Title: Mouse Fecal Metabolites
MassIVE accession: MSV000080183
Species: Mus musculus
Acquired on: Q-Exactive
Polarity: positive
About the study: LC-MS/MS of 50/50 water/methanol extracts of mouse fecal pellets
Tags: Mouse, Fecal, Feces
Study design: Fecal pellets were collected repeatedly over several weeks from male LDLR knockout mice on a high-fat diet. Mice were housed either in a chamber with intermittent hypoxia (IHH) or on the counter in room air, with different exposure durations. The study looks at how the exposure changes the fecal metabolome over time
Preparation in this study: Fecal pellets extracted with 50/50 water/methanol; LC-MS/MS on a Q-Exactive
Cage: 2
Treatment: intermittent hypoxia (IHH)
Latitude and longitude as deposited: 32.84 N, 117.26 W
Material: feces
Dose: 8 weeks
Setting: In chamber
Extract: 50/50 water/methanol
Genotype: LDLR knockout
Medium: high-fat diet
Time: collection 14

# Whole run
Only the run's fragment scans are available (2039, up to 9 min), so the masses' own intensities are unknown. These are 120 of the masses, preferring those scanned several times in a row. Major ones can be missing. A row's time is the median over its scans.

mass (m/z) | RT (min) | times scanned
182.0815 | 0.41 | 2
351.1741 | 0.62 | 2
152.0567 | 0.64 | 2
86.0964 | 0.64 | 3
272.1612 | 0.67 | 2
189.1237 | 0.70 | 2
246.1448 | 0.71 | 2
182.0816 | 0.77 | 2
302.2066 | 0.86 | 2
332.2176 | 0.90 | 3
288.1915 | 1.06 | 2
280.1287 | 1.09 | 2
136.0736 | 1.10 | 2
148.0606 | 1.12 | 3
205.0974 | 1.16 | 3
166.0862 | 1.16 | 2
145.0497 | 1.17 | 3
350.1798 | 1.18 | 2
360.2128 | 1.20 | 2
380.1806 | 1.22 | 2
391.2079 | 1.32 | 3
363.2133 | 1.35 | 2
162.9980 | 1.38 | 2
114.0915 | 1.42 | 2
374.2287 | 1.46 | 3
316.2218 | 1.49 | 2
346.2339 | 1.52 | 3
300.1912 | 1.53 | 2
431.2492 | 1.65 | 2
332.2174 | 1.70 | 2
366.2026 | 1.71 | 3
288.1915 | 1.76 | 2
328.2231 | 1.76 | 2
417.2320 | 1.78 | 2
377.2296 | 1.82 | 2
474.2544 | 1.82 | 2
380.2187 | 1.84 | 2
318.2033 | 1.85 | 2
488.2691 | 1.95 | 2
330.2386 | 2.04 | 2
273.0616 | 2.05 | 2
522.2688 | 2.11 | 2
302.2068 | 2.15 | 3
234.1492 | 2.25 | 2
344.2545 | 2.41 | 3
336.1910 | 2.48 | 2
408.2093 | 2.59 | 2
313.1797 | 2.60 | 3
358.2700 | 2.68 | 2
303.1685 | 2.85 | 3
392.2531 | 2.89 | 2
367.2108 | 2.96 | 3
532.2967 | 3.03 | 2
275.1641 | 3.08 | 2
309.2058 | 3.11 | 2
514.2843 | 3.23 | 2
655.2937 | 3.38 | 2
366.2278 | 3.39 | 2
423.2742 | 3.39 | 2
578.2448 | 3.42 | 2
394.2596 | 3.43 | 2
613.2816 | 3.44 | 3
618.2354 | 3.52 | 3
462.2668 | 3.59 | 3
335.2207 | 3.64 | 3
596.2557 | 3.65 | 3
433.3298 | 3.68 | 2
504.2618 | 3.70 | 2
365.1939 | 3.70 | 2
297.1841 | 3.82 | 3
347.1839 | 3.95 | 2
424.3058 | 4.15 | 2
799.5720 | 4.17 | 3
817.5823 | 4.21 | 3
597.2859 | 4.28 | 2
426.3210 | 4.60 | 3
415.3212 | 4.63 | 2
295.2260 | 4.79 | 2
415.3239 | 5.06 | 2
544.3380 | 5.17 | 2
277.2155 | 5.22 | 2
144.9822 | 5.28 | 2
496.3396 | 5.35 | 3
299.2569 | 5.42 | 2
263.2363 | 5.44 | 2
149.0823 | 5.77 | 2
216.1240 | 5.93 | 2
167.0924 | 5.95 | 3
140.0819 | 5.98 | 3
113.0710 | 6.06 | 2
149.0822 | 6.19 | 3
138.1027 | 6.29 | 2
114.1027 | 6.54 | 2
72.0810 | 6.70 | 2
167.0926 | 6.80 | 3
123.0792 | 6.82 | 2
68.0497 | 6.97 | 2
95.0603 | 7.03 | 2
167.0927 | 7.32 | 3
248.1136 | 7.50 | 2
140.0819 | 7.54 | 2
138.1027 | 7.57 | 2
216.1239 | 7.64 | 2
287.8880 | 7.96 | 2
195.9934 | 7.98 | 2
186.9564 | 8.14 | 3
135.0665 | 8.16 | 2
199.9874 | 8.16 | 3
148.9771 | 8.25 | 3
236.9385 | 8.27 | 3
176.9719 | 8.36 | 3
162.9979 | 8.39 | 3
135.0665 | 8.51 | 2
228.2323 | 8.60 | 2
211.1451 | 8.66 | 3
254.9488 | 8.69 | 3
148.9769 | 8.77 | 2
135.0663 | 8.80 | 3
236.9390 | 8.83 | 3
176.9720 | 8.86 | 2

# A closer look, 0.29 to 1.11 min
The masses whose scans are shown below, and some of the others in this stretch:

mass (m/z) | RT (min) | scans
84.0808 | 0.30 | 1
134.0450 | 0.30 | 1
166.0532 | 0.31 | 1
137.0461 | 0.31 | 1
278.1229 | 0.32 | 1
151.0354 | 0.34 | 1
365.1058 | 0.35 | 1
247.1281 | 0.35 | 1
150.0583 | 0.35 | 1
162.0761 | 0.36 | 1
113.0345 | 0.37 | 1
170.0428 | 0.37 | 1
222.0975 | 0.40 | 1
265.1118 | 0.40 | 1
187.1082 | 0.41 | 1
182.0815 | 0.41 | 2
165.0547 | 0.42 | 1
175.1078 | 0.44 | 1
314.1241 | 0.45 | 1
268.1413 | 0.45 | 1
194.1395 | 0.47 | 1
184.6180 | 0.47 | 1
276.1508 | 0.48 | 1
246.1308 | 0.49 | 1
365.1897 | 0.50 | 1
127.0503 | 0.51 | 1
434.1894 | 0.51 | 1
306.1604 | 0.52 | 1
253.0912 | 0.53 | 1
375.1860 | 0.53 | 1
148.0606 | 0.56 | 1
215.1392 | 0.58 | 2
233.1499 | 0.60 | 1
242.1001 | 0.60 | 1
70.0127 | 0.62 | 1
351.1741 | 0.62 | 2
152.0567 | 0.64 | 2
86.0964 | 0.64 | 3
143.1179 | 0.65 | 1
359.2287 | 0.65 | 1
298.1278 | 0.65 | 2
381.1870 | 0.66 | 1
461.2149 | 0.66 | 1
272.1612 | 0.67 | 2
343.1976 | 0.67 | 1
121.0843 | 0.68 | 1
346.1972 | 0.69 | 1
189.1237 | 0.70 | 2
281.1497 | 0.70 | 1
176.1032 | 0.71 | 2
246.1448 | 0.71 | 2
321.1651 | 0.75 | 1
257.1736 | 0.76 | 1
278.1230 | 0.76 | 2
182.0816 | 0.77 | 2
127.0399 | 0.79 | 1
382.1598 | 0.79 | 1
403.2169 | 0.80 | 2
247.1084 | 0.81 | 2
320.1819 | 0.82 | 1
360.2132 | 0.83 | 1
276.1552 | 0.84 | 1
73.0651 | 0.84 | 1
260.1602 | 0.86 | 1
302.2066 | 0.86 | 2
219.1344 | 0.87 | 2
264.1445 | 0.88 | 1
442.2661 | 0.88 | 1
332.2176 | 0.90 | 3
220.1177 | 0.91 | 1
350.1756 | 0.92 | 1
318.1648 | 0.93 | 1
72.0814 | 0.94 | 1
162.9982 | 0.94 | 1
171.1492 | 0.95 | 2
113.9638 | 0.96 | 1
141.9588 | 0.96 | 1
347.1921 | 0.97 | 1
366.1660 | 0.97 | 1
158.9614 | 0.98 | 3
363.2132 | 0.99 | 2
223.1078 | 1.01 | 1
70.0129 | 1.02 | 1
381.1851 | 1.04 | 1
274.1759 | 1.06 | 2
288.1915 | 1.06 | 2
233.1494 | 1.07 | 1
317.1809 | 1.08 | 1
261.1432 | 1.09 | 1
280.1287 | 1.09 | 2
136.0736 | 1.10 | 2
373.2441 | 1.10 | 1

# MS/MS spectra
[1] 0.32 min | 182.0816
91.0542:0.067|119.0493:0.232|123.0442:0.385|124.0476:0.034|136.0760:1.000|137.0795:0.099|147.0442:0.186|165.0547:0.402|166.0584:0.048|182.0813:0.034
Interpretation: Level 2: Tyrosine | C9H11NO3 | [M+H]+ | NC(Cc1ccc(O)cc1)C(=O)O.
Fragment ions:
  182.0813 = C9H12NO3+ precursor
  165.0547 = C9H9O3+ (NH3 lost)
  147.0442 = C9H7O2+ (H2O + NH3 lost)
  136.0760 = C8H10NO+ (CH2O2 lost)
  123.0442 = C7H7O2+ (C2H5NO lost)
  119.0493 = C8H7O+ (CH5NO2 lost)
  91.0542 = C7H7+ (C2H5NO3 lost)

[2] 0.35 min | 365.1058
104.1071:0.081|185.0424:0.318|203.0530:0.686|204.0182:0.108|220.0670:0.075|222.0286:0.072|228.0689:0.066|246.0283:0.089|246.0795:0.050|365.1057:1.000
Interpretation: Composition C12H22NaO11+; not identified further. (p = 0.98).
Fragment ions:
  365.1057 = C12H22NaO11+ precursor
  203.0530 = C6H12NaO6+ (C6H10O5 lost)
  185.0424 = C6H10NaO5+ (C6H12O6 lost)

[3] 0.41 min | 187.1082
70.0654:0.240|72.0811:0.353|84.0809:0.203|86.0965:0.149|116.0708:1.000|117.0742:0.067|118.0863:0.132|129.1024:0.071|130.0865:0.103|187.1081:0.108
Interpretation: [M+H]+ of C8H14N2O3; probably Alanyl-proline, CC(N)C(=O)N1CCCC1C(=O)O or a near isomer. (p = 0.72).
Fragment ions:
  187.1081 = C8H15N2O3+ precursor
  130.0865 = C6H12NO2+ (C2H3NO lost)
  129.1024 = C6H13N2O+ (C2H2O2 lost)
  118.0863 = C5H12NO2+ (C3H3NO lost)
  116.0708 = C5H10NO2+ (C3H5NO lost)
  86.0965 = C5H12N+ (C3H3NO3 lost)
  84.0809 = C5H10N+ (C3H5NO3 lost)
  72.0811 = C4H10N+ (C4H5NO3 lost)
  70.0654 = C4H8N+ (C4H7NO3 lost)

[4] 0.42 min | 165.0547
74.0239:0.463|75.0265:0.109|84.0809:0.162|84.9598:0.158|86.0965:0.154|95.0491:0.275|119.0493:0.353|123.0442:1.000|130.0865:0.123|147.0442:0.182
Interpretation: Appears at about the same time as scan 1, and together they fit one molecule, C9H11NO3, as [M+H]+ there and [M+H-NH3]+ here. Going by this scan only: Losses from the precursor: H2O to 147.0442, C2H2O to 123.0442, CH2O2 to 119.0493. By mass alone: 86.0965 C5H12N+.

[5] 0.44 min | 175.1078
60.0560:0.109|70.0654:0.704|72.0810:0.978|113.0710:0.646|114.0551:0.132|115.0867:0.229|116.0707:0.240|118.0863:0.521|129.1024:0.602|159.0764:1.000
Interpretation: [M+H]+ of C7H14N2O3; a weak lead is Gly-Val, CC(C)C(NC(=O)CN)C(=O)O or something close to it. (p = 0.59).
Candidates for C7H14N2O3 [M+H]+, with the chance of each:
  Gly-Val, CC(C)C(NC(=O)CN)C(=O)O, p=45%
  none of these, p=55%
Fragment ions:
  159.0764 = C6H11N2O3+ (CH4 lost)
  129.1024 = C6H13N2O+ (CH2O2 lost)
  118.0863 = C5H12NO2+ (C2H3NO lost)
  116.0707 = C5H10NO2+ (C2H5NO lost)
  115.0867 = C5H11N2O+ (C2H4O2 lost)
  114.0551 = C5H8NO2+ (C2H7NO lost)
  113.0710 = C5H9N2O+ (C2H6O2 lost)
  72.0810 = C4H10N+ (C3H5NO3 lost)
  70.0654 = C4H8N+ (C3H7NO3 lost)

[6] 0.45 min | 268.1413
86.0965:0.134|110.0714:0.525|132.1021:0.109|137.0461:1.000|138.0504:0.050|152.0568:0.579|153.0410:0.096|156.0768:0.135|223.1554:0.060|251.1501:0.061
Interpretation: Ion C11H18N5O3+, likely [M+H]+ of C11H17N5O3; structure open. This scan alone may not settle the call. (p = 0.81).
Fragment ions:
  156.0768 = C6H10N3O2+ (C5H8N2O lost)
  153.0410 = C5H5N4O2+ (C6H13NO lost)
  152.0568 = C5H6N5O+ (C6H12O2 lost)
  137.0461 = C5H5N4O+ (C6H13NO2 lost)
  132.1021 = C6H14NO2+ (C5H4N4O lost)
  110.0714 = C5H8N3+ (C6H10N2O3 lost)
  86.0965 = C5H12N+ (C6H6N4O3 lost)

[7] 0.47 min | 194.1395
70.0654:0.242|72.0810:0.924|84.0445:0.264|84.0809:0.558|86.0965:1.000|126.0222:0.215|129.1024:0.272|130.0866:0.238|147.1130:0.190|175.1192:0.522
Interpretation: By mass alone: 86.0965 C5H12N+, 72.0810 C4H10N+. Formula candidates: C8H20NO4+, score 0.31.

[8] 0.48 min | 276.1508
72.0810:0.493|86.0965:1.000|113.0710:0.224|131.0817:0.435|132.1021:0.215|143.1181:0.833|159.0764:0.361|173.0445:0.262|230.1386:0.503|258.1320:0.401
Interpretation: By mass alone: 113.0710 C5H9N2O+, 86.0965 C5H12N+, 72.0810 C4H10N+.

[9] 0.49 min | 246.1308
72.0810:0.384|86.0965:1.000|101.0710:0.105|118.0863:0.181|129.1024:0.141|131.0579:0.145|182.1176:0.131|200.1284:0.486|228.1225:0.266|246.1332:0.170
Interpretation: Ion C11H20NO5+, likely [M+H]+ of C11H19NO5; structure open. (p = 0.86).
Fragment ions:
  246.1332 = C11H20NO5+ precursor
  228.1225 = C11H18NO4+ (H2O lost)
  200.1284 = C10H18NO3+ (CH2O2 lost)
  182.1176 = C10H16NO2+ (CH2O2 + H2O lost)
  118.0863 = C5H12NO2+ (C6H8O3 lost)
  86.0965 = C5H12N+ (C6H8O5 lost)
  72.0810 = C4H10N+ (C7H10O5 lost)

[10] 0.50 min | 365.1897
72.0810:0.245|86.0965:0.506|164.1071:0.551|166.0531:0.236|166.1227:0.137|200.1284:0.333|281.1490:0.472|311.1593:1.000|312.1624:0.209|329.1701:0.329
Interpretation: Ion C15H29N2O8+, likely [M+H]+ of C15H28N2O8; structure open. (p = 0.73).
Fragment ions:
  329.1701 = C15H25N2O6+ (2 H2O lost)
  311.1593 = C15H23N2O5+ (3 H2O lost)
  281.1490 = C14H21N2O4+
  200.1284 = C10H18NO3+ (C5H11NO5 lost)
  166.1227 = C10H16NO+ (C5H13NO7 lost)
  164.1071 = C10H14NO+
  86.0965 = C5H12N+
  72.0810 = C4H10N+

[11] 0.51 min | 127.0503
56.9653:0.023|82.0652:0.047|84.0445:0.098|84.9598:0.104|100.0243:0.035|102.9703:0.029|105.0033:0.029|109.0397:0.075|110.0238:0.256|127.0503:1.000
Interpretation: Likely Thymine, Cc1cnc(O)nc1O (C5H6N2O2, [M+H]+). (p = 0.87).
Candidates for C5H6N2O2 [M+H]+, with the chance of each:
  Thymine, Cc1cnc(O)nc1O, p=87%
  none of these, p=13%
Fragment ions:
  127.0503 = C5H7N2O2+ precursor
  110.0238 = C5H4NO2+ (NH3 lost)
  109.0397 = C5H5N2O+ (H2O lost)
  84.0445 = C4H6NO+ (HNCO lost)

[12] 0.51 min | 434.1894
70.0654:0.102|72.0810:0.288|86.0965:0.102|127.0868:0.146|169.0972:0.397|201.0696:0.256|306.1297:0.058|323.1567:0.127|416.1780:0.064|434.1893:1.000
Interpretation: Ion C17H32N5O4S2+, likely [M+H]+ of C17H31N5O4S2; structure open. This scan alone may not settle the call. (p = 0.81).
Fragment ions:
  434.1893 = C17H32N5O4S2+ precursor
  416.1780 = C17H30N5O3S2+ (H2O lost)
  323.1567 = C12H27N4O2S2+ (C5H5NO2 lost)
  306.1297 = C12H24N3O2S2+ (C5H8N2O2 lost)
  169.0972 = C8H13N2O2+
  127.0868 = C6H11N2O+
  86.0965 = C5H12N+
  72.0810 = C4H10N+
  70.0654 = C4H8N+

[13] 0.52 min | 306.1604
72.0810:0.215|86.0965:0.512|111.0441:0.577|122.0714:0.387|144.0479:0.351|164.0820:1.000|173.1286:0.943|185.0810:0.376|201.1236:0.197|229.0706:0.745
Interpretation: By mass alone: 86.0965 C5H12N+, 72.0810 C4H10N+.

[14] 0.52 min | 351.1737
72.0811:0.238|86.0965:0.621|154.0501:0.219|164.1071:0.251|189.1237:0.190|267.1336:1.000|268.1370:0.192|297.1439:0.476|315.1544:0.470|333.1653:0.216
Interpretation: Ion C14H27N2O8+, likely [M+H]+ of C14H26N2O8; structure open. This scan alone may not settle the call. (p = 0.83).
Fragment ions:
  333.1653 = C14H25N2O7+ (H2O lost)
  315.1544 = C14H23N2O6+ (2 H2O lost)
  297.1439 = C14H21N2O5+ (3 H2O lost)
  267.1336 = C13H19N2O4+
  189.1237 = C8H17N2O3+ (C6H10O5 lost)
  164.1071 = C10H14NO+
  154.0501 = C7H8NO3+
  86.0965 = C5H12N+
  72.0811 = C4H10N+

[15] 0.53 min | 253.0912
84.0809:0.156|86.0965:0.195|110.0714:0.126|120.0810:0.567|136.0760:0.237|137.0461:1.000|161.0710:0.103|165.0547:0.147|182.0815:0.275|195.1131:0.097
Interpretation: Likely Deoxyinosine, O=c1[nH]cnc2c1ncn2C1CC(O)C(CO)O1 (C10H12N4O4, [M+H]+). (p = 0.72).
Candidates for C10H12N4O4 [M+H]+, with the chance of each:
  Deoxyinosine, O=c1[nH]cnc2c1ncn2C1CC(O)C(CO)O1, p=72%
  none of these, p=28%
Fragment ions:
  182.0815 = C9H12NO3+ (CHN3O lost)
  161.0710 = C9H9N2O+ (CH4N2O3 lost)
  137.0461 = C5H5N4O+ (*n1cnc2c(=O)[nH]cnc21)
  136.0760 = C8H10NO+ (C2H3N3O3 lost)
  120.0810 = C8H10N+ (C2H3N3O4 lost)
  110.0714 = C5H8N3+ (C5H5NO4 lost)
  84.0809 = C5H10N+ (C5H3N3O4 lost)

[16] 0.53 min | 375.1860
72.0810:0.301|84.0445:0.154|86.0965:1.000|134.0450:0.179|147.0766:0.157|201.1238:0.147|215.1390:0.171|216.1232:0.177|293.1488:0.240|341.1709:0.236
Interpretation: Best ion formula, uncertain: C15H27N4O7+. (p = 0.52).
Fragment ions:
  216.1232 = C10H18NO4+ (C5H9N3O3 lost)
  215.1390 = C10H19N2O3+ (C5H8N2O4 lost)
  201.1238 = C9H17N2O3+ (C6H10N2O4 lost)
  147.0766 = C5H11N2O3+
  134.0450 = C4H8NO4+
  86.0965 = C5H12N+
  84.0445 = C4H6NO+
  72.0810 = C4H10N+

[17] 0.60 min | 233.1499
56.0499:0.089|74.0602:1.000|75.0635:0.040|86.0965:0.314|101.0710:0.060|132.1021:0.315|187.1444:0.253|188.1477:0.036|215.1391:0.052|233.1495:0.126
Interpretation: Ion C10H21N2O4+, likely [M+H]+ of C10H20N2O4; structure open. (p = 0.98). Likely class: Carboxylic acids and derivatives.
Fragment ions:
  233.1495 = C10H21N2O4+ precursor
  215.1391 = C10H19N2O3+ (H2O lost)
  187.1444 = C9H19N2O2+ (CH2O2 lost)
  132.1021 = C6H14NO2+ (C4H7NO2 lost)
  101.0710 = C4H9N2O+ (C6H12O3 lost)
  86.0965 = C5H12N+ (C5H9NO4 lost)
  74.0602 = C3H8NO+ (C7H13NO3 lost)
  56.0499 = C3H6N+ (C7H15NO4 lost)

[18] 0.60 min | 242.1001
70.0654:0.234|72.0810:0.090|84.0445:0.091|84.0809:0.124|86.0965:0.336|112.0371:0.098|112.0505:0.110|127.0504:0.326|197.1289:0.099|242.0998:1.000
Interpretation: Likely pantothenic acid, CC(C)(CO)C(O)C(=O)NCCC(=O)O (C9H17NO5, [M+Na]+). (p = 0.79).
Candidates for C9H17NO5 [M+Na]+, with the chance of each:
  pantothenic acid, CC(C)(CO)C(O)C(=O)NCCC(=O)O, p=79%
  none of these, p=21%
Fragment ions:
  242.0998 = C9H17NNaO5+ precursor
  112.0371 = C3H7NNaO2+ (C6H10O3 lost)
  86.0965 = C5H12N+ (C4H5NaO5 lost)
  84.0809 = C5H10N+ (C4H7NaO5 lost)
  84.0445 = C4H6NO+ (C5H11NaO4 lost)
  72.0810 = C4H10N+ (C5H7NaO5 lost)
  70.0654 = C4H8N+ (C5H9NaO5 lost)

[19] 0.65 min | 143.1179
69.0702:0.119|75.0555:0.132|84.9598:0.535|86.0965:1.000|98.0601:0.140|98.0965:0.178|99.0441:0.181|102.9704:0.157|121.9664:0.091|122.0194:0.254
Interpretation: Best ion formula, uncertain: C7H15N2O+. (p = 0.81).
Fragment ions:
  98.0965 = C6H12N+ (CH3NO lost)
  98.0601 = C5H8NO+ (C2H7N lost)
  86.0965 = C5H12N+ (C2H3NO lost)
  75.0555 = C2H7N2O+ (C5H8 lost)
  69.0702 = C5H9+ (C2H6N2O lost)

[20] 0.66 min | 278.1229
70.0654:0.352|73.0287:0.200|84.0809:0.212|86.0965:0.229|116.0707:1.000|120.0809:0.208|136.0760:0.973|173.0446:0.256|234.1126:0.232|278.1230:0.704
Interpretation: Best ion formula, uncertain: C11H20NO7+. (p = 0.86).
Fragment ions:
  278.1230 = C11H20NO7+ precursor
  173.0446 = C7H9O5+ (C4H11NO2 lost)
  136.0760 = C8H10NO+
  120.0809 = C8H10N+
  116.0707 = C5H10NO2+ (C6H10O5 lost)
  86.0965 = C5H12N+ (C6H8O7 lost)
  84.0809 = C5H10N+ (C6H10O7 lost)
  73.0287 = C3H5O2+
  70.0654 = C4H8N+

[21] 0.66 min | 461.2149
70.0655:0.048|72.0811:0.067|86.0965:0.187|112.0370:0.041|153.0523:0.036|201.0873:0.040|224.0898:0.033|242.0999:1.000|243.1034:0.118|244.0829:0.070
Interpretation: Composition C18H34N2NaO10+; not identified further. (p = 0.92).
Fragment ions:
  244.0829 = C10H14NO6+
  242.0999 = C9H17NNaO5+
  112.0370 = C3H7NNaO2+
  86.0965 = C5H12N+
  72.0811 = C4H10N+
  70.0655 = C4H8N+

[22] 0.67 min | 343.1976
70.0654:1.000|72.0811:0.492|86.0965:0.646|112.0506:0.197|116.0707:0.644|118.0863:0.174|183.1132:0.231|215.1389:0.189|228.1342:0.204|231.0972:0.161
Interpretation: [M+H]+ of C15H26N4O5; a weak lead is Leu-Asn-Pro, CC(C)CC(N)C(=O)NC(CC(N)=O)C(=O)N1CCCC1C(=O)O or something close to it. (p = 0.52).
Candidates for C15H26N4O5 [M+H]+, with the chance of each:
  Leu-Asn-Pro, CC(C)CC(N)C(=O)NC(CC(N)=O)C(=O)N1CCCC1C(=O)O, p=12%
  Ile-Asn-Pro, CCC(C)C(N)C(=O)NC(CC(N)=O)C(=O)N1CCCC1C(=O)O, p=6%
  none of these, p=82%
Fragment ions:
  231.0972 = C9H15N2O5+ (C6H12N2 lost)
  228.1342 = C10H18N3O3+ (C5H9NO2 lost)
  215.1389 = C10H19N2O3+ (C5H8N2O2 lost)
  183.1132 = C9H15N2O2+ (C6H12N2O3 lost)
  118.0863 = C5H12NO2+
  116.0707 = C5H10NO2+
  112.0506 = C4H6N3O+
  86.0965 = C5H12N+
  72.0811 = C4H10N+
  70.0654 = C4H8N+

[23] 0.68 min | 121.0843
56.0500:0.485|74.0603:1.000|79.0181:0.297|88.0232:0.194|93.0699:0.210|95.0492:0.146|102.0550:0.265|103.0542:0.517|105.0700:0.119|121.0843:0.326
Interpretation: Best ion formula, uncertain: C8H10N+. What was isolated is the M+1 isotope of that ion.

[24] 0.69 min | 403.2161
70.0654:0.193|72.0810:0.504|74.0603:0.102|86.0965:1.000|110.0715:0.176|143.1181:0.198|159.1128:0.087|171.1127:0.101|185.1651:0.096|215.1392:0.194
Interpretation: By mass alone: 86.0965 C5H12N+, 74.0603 C3H8NO+, 72.0810 C4H10N+, 70.0654 C4H8N+.

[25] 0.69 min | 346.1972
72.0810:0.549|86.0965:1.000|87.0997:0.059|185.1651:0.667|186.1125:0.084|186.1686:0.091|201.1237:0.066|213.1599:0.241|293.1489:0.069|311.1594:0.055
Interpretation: Ion C15H28N3O6+, likely [M+H]+ of C15H27N3O6; structure open. (p = 0.99). Likely class: Polypeptides.
Candidates for C15H27N3O6 [M+H]+, with the chance of each:
  Val-Leu-Asp, CC(C)CC(NC(=O)C(N)C(C)C)C(=O)NC(CC(=O)O)C(=O)O, p=11%
  Val-Ile-Asp, CCC(C)C(NC(=O)C(N)C(C)C)C(=O)NC(CC(=O)O)C(=O)O, p=5%
  Leu-Val-Asp, CC(C)CC(N)C(=O)NC(C(=O)NC(CC(=O)O)C(=O)O)C(C)C, p=3%
  none of these, p=81%
Fragment ions:
  311.1594 = C15H23N2O5+ (H2O + NH3 lost)
  293.1489 = C15H21N2O4+ (2 H2O + NH3 lost)
  213.1599 = C11H21N2O2+ (C4H7NO4 lost)
  201.1237 = C9H17N2O3+ (C6H11NO3 lost)
  186.1125 = C9H16NO3+ (C6H12N2O3 lost)
  185.1651 = C10H21N2O+ (C5H7NO5 lost)
  86.0965 = C5H12N+
  72.0810 = C4H10N+

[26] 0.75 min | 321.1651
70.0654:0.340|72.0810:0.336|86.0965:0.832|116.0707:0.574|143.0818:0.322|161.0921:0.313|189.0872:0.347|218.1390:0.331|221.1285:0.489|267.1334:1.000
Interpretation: Ion C13H25N2O7+, likely [M+H]+ of C13H24N2O7; structure open. (p = 0.90).
Fragment ions:
  267.1334 = C13H19N2O4+ (3 H2O lost)
  221.1285 = C12H17N2O2+
  218.1390 = C10H20NO4+ (C3H5NO3 lost)
  189.0872 = C7H13N2O4+ (C6H12O3 lost)
  161.0921 = C6H13N2O3+ (C7H12O4 lost)
  143.0818 = C6H11N2O2+ (C7H14O5 lost)
  116.0707 = C5H10NO2+
  86.0965 = C5H12N+
  72.0810 = C4H10N+
  70.0654 = C4H8N+

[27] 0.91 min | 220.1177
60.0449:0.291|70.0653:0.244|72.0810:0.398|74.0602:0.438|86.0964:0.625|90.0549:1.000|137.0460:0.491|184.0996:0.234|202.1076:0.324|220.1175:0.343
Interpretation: Ion C9H18NO5+, likely [M+H]+ of C9H17NO5; structure open. (p = 0.99).
Candidates for C9H17NO5 [M+H]+, with the chance of each:
  pantothenic acid, CC(C)(CO)C(O)C(=O)NCCC(=O)O, p=36%
  2-[(2,4-dihydroxy-3,3-dimethylbutanoyl)amino]propanoic acid, CC(NC(=O)C(O)C(C)(C)CO)C(=O)O, p=5%
  none of these, p=59%
Fragment ions:
  220.1175 = C9H18NO5+ precursor
  202.1076 = C9H16NO4+ (H2O lost)
  90.0549 = C3H8NO2+ (C6H10O3 lost)
  86.0964 = C5H12N+ (C4H6O5 lost)
  74.0602 = C3H8NO+ (C6H10O4 lost)
  72.0810 = C4H10N+ (C5H8O5 lost)
  70.0653 = C4H8N+ (C5H10O5 lost)
  60.0449 = C2H6NO+ (C7H12O4 lost)

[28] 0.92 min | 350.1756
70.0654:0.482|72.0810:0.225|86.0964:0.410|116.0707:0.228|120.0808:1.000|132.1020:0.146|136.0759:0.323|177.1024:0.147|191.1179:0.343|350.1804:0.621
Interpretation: By mass alone: 120.0808 C8H10N+, 116.0707 C5H10NO2+, 86.0964 C5H12N+, 72.0810 C4H10N+, 70.0654 C4H8N+.

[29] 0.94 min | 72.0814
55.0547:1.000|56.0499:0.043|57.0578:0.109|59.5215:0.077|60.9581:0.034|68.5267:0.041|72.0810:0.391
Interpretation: Best ion formula, uncertain: C4H10N+. (p = 0.87).
Fragment ions:
  72.0810 = C4H10N+ precursor
  56.0499 = C3H6N+ (CH4 lost)
  55.0547 = C4H7+ (NH3 lost)

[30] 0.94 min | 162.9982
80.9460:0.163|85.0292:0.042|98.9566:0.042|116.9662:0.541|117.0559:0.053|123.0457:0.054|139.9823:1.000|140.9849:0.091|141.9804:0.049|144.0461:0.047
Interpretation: Likely inorganic or metal-containing ion. (p = 0.80)

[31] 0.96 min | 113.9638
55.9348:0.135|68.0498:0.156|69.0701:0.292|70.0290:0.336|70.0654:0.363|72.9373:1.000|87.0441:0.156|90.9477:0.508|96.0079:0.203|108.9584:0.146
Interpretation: Probably not a sample metabolite as such: iron adduct ion, FeC2H4NO+. (p = 0.97)

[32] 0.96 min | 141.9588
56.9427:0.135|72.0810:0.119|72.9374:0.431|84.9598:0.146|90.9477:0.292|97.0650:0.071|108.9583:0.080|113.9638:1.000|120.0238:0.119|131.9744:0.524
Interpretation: Likely inorganic or metal-containing ion. (p = 0.80)

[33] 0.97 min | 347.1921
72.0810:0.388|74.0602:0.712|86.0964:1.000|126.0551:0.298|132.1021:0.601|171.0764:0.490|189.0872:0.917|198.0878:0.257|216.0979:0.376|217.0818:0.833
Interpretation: Ion C14H27N4O6+, likely [M+H]+ of C14H26N4O6; structure open. (p = 0.85).
Fragment ions:
  217.0818 = C8H13N2O5+ (C6H14N2O lost)
  216.0979 = C8H14N3O4+ (C6H13NO2 lost)
  198.0878 = C8H12N3O3+ (C6H15NO3 lost)
  189.0872 = C7H13N2O4+ (C7H14N2O2 lost)
  171.0764 = C7H11N2O3+ (C7H16N2O3 lost)
  132.1021 = C6H14NO2+
  126.0551 = C6H8NO2+
  86.0964 = C5H12N+
  74.0602 = C3H8NO+
  72.0810 = C4H10N+

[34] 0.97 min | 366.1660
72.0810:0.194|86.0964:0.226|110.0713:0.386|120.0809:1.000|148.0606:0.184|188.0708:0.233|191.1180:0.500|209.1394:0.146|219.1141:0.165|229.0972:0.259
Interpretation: [M+H]+ of C17H23N3O6; a weak lead is Ala-Phe-Glu, CC(N)C(=O)NC(Cc1ccccc1)C(=O)NC(CCC(=O)O)C(=O)O or something close to it. (p = 0.51).
Candidates for C17H23N3O6 [M+H]+, with the chance of each:
  Ala-Phe-Glu, CC(N)C(=O)NC(Cc1ccccc1)C(=O)NC(CCC(=O)O)C(=O)O, p=9%
  Phe-Ala-Glu, CC(NC(=O)C(N)Cc1ccccc1)C(=O)NC(CCC(=O)O)C(=O)O, p=8%
  none of these, p=83%
Fragment ions:
  229.0972 = C13H13N2O2+ (C4H11NO4 lost)
  219.1141 = C12H15N2O2+ (C5H9NO4 lost)
  191.1180 = C11H15N2O+ (C6H9NO5 lost)
  188.0708 = C11H10NO2+ (C6H14N2O4 lost)
  148.0606 = C5H10NO4+
  120.0809 = C8H10N+
  110.0713 = C5H8N3+
  86.0964 = C5H12N+
  72.0810 = C4H10N+

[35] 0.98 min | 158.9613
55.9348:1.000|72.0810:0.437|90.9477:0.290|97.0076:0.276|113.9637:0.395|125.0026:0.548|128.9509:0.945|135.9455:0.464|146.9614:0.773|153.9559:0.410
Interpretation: Likely inorganic or metal-containing ion. (p = 0.80)

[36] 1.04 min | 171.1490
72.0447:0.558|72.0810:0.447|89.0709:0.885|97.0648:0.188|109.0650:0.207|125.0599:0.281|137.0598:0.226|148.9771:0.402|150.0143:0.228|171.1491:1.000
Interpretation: Best ion formula, uncertain: C9H19N2O+. (p = 0.63).
Fragment ions:
  171.1491 = C9H19N2O+ precursor
  97.0648 = C6H9O+ (C3H10N2 lost)
  89.0709 = C3H9N2O+ (C6H10 lost)
  72.0810 = C4H10N+ (C5H9NO lost)
  72.0447 = C3H6NO+ (C6H13N lost)

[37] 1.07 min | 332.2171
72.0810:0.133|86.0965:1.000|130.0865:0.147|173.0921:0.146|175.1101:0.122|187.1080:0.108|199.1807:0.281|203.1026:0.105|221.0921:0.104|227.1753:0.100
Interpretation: [M+H]+ of C15H29N3O5; a weak lead is Leu-Ser-Ile, CCC(C)C(NC(=O)C(CO)NC(=O)C(N)CC(C)C)C(=O)O or something close to it. (p = 0.52).
Fragment ions:
  227.1753 = C12H23N2O2+ (C3H7NO3 lost)
  203.1026 = C8H15N2O4+ (C7H15NO lost)
  199.1807 = C11H23N2O+ (C4H7NO4 lost)
  187.1080 = C8H15N2O3+ (C7H15NO2 lost)
  173.0921 = C7H13N2O3+ (C8H17NO2 lost)
  130.0865 = C6H12NO2+
  86.0965 = C5H12N+
  72.0810 = C4H10N+

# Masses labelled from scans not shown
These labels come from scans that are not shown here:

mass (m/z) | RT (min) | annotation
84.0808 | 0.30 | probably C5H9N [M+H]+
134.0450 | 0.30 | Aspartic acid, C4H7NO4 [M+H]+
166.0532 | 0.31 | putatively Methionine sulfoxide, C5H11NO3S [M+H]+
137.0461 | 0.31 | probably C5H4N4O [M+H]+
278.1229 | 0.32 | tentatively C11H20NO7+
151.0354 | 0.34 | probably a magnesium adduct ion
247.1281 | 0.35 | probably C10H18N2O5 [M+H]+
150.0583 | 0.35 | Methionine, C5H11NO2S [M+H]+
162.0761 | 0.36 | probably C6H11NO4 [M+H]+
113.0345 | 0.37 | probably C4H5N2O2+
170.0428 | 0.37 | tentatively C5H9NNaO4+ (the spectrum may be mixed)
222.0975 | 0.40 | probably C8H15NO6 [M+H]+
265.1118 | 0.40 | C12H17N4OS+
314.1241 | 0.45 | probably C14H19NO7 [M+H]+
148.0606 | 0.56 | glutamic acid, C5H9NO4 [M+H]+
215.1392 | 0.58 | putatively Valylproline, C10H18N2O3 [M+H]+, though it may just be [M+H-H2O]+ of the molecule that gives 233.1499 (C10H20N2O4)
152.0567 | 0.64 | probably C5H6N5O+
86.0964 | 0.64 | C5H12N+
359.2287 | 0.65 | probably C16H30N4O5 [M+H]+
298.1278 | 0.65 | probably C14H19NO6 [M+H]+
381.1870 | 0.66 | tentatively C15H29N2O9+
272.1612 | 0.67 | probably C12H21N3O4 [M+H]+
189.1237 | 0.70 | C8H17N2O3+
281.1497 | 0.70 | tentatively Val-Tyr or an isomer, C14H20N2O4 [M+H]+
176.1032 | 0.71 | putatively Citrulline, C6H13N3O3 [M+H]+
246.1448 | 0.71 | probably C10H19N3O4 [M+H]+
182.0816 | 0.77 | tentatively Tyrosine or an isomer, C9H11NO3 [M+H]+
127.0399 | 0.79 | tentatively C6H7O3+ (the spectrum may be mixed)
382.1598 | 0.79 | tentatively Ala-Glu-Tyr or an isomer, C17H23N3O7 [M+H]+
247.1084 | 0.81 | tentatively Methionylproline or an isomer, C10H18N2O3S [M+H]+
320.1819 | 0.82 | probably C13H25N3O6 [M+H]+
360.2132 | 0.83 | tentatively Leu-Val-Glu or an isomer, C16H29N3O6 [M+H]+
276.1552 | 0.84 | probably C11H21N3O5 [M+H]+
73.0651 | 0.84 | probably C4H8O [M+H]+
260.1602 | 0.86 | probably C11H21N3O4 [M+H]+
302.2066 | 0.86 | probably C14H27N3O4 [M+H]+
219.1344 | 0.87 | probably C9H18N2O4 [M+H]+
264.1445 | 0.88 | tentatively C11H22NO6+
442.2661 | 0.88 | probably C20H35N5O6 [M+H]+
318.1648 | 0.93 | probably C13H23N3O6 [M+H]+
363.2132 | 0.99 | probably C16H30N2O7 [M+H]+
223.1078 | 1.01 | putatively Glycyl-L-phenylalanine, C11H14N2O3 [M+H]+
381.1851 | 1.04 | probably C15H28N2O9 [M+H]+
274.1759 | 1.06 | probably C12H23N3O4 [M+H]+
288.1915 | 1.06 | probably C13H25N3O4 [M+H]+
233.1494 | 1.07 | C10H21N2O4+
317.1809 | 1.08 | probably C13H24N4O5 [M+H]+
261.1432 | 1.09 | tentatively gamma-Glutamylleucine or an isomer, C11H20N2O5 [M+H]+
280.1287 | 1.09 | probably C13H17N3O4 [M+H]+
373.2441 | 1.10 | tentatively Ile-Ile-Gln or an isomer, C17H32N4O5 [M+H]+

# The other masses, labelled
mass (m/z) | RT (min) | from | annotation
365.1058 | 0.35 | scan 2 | C12H22NaO11+
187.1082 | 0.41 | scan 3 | likely Alanyl-proline or an isomer, C8H14N2O3 [M+H]+
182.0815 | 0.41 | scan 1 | putatively Tyrosine, C9H11NO3 [M+H]+
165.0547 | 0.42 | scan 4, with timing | probably [M+H-NH3]+ of the molecule that gives 182.0815 (putatively Tyrosine)
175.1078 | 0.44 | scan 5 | tentatively Gly-Val or an isomer, C7H14N2O3 [M+H]+
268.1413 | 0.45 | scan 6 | probably C11H17N5O3 [M+H]+
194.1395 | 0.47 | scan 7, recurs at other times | unassigned (perhaps background, or a peak's tail)
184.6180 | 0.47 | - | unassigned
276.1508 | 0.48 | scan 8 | unassigned
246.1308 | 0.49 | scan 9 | probably C11H19NO5 [M+H]+
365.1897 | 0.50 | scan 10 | probably C15H28N2O8 [M+H]+
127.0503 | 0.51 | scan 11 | likely Thymine, C5H6N2O2 [M+H]+
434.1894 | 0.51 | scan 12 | probably C17H31N5O4S2 [M+H]+
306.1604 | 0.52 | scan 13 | unassigned
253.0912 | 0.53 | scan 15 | likely Deoxyinosine, C10H12N4O4 [M+H]+
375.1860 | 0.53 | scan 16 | tentatively C15H27N4O7+
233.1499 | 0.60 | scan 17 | probably C10H20N2O4 [M+H]+
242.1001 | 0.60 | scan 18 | likely pantothenic acid, C9H17NO5 [M+Na]+
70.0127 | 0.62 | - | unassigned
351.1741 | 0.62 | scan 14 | probably C14H26N2O8 [M+H]+
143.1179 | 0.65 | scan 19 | tentatively C7H15N2O+
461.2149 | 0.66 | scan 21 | C18H34N2NaO10+
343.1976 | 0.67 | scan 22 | tentatively Leu-Asn-Pro or an isomer, C15H26N4O5 [M+H]+
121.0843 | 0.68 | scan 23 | perhaps an isotope peak of C8H10N+
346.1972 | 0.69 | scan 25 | probably C15H27N3O6 [M+H]+
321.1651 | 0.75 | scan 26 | probably C13H24N2O7 [M+H]+
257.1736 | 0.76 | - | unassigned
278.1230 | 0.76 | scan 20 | tentatively C11H20NO7+
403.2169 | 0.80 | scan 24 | unassigned
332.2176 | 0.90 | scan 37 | tentatively Leu-Ser-Ile or an isomer, C15H29N3O5 [M+H]+
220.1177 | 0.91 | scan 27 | probably C9H17NO5 [M+H]+
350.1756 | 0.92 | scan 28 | unassigned
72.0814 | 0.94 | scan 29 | tentatively C4H10N+
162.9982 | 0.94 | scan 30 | probably an inorganic or metal-containing ion
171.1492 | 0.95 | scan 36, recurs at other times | tentatively C9H19N2O+ (perhaps background, or a peak's tail)
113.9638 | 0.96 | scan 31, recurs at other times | probably an iron adduct ion (perhaps background, or a peak's tail)
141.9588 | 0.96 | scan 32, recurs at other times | probably an inorganic or metal-containing ion (perhaps background, or a peak's tail)
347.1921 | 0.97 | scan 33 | probably C14H26N4O6 [M+H]+
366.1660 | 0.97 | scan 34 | tentatively Ala-Phe-Glu or an isomer, C17H23N3O6 [M+H]+
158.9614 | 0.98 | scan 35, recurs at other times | probably an inorganic or metal-containing ion (perhaps background, or a peak's tail)
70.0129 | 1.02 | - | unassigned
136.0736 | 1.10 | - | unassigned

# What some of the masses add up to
- At 0.41 min, 2 masses probably come from one molecule, putatively Tyrosine (C9H11NO3): 182.0815 [M+H]+ and 165.0547 [M+H-NH3]+.